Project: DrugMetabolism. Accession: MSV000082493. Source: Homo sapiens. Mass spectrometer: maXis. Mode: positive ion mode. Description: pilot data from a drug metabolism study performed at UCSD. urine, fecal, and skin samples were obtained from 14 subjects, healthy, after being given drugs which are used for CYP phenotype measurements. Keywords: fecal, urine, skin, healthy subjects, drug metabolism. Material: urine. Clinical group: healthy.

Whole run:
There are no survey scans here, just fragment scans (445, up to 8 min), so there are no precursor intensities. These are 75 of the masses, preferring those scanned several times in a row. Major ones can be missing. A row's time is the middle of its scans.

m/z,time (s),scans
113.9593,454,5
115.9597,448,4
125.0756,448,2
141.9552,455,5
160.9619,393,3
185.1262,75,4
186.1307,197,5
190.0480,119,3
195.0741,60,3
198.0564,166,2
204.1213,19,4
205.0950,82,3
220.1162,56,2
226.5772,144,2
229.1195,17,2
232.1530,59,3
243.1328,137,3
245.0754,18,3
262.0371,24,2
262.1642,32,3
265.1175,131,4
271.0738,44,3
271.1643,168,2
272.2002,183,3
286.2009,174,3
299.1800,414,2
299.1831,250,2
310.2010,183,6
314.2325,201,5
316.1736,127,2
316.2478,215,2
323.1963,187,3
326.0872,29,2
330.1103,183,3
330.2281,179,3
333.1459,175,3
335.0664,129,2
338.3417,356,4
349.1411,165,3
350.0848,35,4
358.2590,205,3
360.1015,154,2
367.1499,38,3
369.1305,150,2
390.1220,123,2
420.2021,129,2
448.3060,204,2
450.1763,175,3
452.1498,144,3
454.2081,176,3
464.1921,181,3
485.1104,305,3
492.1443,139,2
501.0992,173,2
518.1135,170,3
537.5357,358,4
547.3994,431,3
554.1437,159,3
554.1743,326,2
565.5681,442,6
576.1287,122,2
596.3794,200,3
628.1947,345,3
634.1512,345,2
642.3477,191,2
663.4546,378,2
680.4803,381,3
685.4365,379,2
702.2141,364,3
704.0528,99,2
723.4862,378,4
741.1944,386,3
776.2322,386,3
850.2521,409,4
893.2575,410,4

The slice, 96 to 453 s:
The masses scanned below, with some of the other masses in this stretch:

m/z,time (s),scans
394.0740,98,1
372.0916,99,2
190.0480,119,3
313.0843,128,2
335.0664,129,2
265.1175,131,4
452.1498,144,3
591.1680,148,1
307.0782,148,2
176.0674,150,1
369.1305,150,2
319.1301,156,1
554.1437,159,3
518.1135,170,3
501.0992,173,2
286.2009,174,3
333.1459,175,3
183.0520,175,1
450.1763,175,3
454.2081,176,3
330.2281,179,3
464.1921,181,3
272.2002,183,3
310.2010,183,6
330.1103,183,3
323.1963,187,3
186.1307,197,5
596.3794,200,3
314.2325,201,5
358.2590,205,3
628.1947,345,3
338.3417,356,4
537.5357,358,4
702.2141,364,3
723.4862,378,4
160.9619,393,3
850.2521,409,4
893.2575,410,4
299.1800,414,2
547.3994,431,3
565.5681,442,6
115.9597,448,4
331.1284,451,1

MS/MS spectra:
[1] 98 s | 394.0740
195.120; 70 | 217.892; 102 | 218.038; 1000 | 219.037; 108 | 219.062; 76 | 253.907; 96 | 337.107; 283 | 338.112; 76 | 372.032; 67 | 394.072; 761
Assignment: Likely formula C15H17NO10 ([M+Na]+, ion C15H17NNaO10+). This scan alone may not settle the call. Estimated probability 0.92.
Peak formulas, by exact mass:
- 219.062 = C10H12NaO4+ loss of C5H5NO6
- 394.072 = precursor
Chance of each structure for C15H17NO10 [M+Na]+:
- O=C(O)CNC(=O)c1ccccc1OC1OC(C(=O)O)C(O)C(O)C1O: 0.18
- salicyluric beta-glucuronide, O=C(CNC(=O)c1ccccc1O)OC1OC(C(=O)O)C(O)C(O)C1O: 0.03
- something else: 0.79

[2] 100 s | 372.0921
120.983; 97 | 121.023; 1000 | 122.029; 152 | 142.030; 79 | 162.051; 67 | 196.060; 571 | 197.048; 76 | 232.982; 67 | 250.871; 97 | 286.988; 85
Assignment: Comes out with scan 1, and together they fit one molecule, C15H17NO10, as [M+Na]+ there and [M+H]+ here. The ion is then C15H18NO10+.

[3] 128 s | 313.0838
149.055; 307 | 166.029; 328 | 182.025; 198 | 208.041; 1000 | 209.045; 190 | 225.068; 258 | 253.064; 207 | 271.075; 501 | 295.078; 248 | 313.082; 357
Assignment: [M+H]+ of C13H16N2O5S, probably Acetaminophen mercapturate, CC(=O)Nc1ccc(O)c(SCC(NC(C)=O)C(=O)O)c1. Estimated probability 0.72.
Peak formulas, by exact mass:
- 149.055 = C4H9N2O4+ loss of C9H8OS
- 225.068 = C10H13N2O2S+ loss of C3H4O3
- 253.064 = C11H13N2O3S+ loss of C2H4O2
- 271.075 = C11H15N2O4S+ loss of C2H2O
- 313.082 = precursor
Chance of each structure for C13H16N2O5S [M+H]+:
- Acetaminophen mercapturate, CC(=O)Nc1ccc(O)c(SCC(NC(C)=O)C(=O)O)c1: 0.72
- something else: 0.28

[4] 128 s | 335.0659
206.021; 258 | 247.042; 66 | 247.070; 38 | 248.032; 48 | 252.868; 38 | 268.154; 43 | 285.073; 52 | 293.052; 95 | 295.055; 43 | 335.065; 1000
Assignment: Comes out with scan 3, and together they fit one molecule, C13H16N2O5S, as [M+H]+ there and [M+Na]+ here. [M+Na]+ of C13H16N2O5S, probably Acetaminophen mercapturate, CC(=O)Nc1ccc(O)c(SCC(NC(C)=O)C(=O)O)c1. Estimated probability 0.70. Class: Carboxylic acids and derivatives. This ion alone may not settle the call.
Peak formulas, by exact mass:
- 247.042 = C13H11O3S+
- 335.065 = precursor

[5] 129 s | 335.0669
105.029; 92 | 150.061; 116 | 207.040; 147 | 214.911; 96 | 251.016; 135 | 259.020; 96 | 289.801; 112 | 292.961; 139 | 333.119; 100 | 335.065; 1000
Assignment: Comes out with scan 3, and the two masses fit one molecule, C13H16N2O5S, as [M+H]+ there and [M+Na]+ here. So this ion is probably C13H16N2NaO5S+.

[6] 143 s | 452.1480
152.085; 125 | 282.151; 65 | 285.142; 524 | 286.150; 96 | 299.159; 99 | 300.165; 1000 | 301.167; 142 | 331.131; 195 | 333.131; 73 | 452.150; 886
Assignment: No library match. Formula candidates: C20H26N3O7S+, score 0.13.

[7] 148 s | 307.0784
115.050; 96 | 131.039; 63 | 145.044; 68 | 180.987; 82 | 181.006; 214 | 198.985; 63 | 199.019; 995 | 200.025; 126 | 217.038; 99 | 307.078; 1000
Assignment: [M+Na]+ of C13H16O7; a weak lead is P-cresol glucuronide, Cc1ccc(OC2OC(C(=O)O)C(O)C(O)C2O)cc1 or something close to it. This scan alone may not settle the call. Estimated probability 0.66.
Peak formulas, by exact mass:
- 199.019 = C6H8NaO6+ loss of C7H8O
- 307.078 = precursor
Chance of each structure for C13H16O7 [M+Na]+:
- P-cresol glucuronide, Cc1ccc(OC2OC(C(=O)O)C(O)C(O)C2O)cc1: 0.30
- 3,4,5-trihydroxy-6-(3-methylphenoxy)oxane-2-carboxylic acid, Cc1cccc(OC2OC(C(=O)O)C(O)C(O)C2O)c1 (in silico): 0.05
- something else: 0.65

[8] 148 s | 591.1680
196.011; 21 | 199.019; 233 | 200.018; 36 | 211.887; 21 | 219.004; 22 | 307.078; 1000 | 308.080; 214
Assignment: Appears at about the same time as scan 7, and the two masses fit one molecule, C13H16O7, as [M+Na]+ there and [2M+Na]+ here. That would make the ion C26H32NaO14+.

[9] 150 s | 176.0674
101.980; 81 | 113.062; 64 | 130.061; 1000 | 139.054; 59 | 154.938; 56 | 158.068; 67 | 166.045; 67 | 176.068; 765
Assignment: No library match. Formula candidates: C5H10N3O4+, score 0.12. Precursor loses CH2O2 to 130.061.

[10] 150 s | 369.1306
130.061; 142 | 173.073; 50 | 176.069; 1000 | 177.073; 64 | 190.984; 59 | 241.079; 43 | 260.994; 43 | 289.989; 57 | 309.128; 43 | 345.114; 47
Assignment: Tentative composition C16H21N2O8+. Estimated probability 0.74.
Peak formulas, by exact mass:
- 176.069 = C10H10NO2+ loss of C6H11NO6
- 241.079 = C10H13N2O5+ loss of C6H8O3
Chance of each structure for C16H17NO8 [M+NH4]+:
- Indolylacetylglucuronide, O=C(Cc1c[nH]c2ccccc12)OC1OC(C(=O)O)C(O)C(O)C1O: 0.23
- O=C(O)Cc1cn(C2OC(C(=O)O)C(O)C(O)C2O)c2ccccc12 (in silico): 0.06
- something else: 0.71

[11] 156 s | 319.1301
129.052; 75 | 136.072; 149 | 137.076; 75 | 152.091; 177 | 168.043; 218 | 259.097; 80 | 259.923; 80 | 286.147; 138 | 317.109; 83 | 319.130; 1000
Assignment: Ion formula C19H20NaO3+; adduct and structure open. This ion alone may not settle the call.

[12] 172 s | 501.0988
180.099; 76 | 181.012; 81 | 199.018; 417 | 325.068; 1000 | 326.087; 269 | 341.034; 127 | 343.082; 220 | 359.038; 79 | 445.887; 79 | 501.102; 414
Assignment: Tentative composition C22H22NaO12+. Estimated probability 0.54.

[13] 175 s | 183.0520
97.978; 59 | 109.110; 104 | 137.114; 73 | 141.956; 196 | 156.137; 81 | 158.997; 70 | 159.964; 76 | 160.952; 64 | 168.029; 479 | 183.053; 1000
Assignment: Reads as inorganic or metal-containing ion. This scan alone may not settle the call. Estimated probability 0.78.

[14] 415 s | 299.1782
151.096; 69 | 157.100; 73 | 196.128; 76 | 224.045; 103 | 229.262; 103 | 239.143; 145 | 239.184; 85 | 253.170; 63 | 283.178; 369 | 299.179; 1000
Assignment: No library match. Formula candidates: C18H23N2O2+, score 0.20.

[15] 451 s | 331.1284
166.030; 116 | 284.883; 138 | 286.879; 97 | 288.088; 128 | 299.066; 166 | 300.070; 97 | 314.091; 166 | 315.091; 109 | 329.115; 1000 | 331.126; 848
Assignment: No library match. Formula candidates: C17H19N2O5+, score 0.35.

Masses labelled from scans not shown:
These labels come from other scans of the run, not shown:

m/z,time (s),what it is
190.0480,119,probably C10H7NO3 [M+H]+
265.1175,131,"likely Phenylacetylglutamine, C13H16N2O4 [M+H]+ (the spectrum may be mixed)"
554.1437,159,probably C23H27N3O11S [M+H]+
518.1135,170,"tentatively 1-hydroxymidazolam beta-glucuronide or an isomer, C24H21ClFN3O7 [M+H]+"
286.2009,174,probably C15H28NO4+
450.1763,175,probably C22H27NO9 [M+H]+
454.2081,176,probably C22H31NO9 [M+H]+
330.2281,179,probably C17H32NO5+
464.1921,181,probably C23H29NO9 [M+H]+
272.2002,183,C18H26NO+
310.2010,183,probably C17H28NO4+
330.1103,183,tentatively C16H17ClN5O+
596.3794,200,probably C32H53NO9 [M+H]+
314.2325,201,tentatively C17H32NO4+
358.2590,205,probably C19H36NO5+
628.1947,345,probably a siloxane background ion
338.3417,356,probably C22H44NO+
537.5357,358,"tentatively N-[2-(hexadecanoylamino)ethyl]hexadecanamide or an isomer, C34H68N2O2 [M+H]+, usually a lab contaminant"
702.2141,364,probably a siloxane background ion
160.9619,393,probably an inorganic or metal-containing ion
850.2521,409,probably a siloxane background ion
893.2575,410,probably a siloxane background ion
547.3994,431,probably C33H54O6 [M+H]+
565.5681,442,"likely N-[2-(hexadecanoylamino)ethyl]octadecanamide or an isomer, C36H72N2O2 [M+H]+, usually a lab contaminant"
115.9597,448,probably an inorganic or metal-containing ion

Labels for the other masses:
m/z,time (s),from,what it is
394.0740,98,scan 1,probably C15H17NO10 [M+Na]+
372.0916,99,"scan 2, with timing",probably [M+H]+ of the molecule that gives 394.0740 (C15H17NO10)
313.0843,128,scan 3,"likely Acetaminophen mercapturate, C13H16N2O5S [M+H]+"
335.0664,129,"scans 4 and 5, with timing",probably [M+Na]+ of the molecule that gives 313.0843 (likely Acetaminophen mercapturate)
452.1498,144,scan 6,unknown
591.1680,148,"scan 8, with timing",probably [2M+Na]+ of the molecule that gives 307.0782 (tentatively P-cresol glucuronide or an isomer)
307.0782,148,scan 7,"tentatively P-cresol glucuronide or an isomer, C13H16O7 [M+Na]+"
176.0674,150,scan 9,unknown
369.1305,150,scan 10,tentatively C16H21N2O8+
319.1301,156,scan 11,probably C19H20NaO3+
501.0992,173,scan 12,tentatively C22H22NaO12+
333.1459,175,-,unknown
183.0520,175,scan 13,probably an inorganic or metal-containing ion
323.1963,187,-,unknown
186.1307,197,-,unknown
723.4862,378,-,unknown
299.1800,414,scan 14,unknown
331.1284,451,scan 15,unknown

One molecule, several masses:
- At 98 s, 2 masses probably come from one molecule, C15H17NO10: 394.0740 [M+Na]+ and 372.0916 [M+H]+.
- At 128 s, 2 masses probably come from one molecule, likely Acetaminophen mercapturate (C13H16N2O5S): 313.0843 [M+H]+ and 335.0664 [M+Na]+.
- At 148 s, 2 masses probably come from one molecule, tentatively P-cresol glucuronide or an isomer (C13H16O7): 307.0782 [M+Na]+ and 591.1680 [2M+Na]+.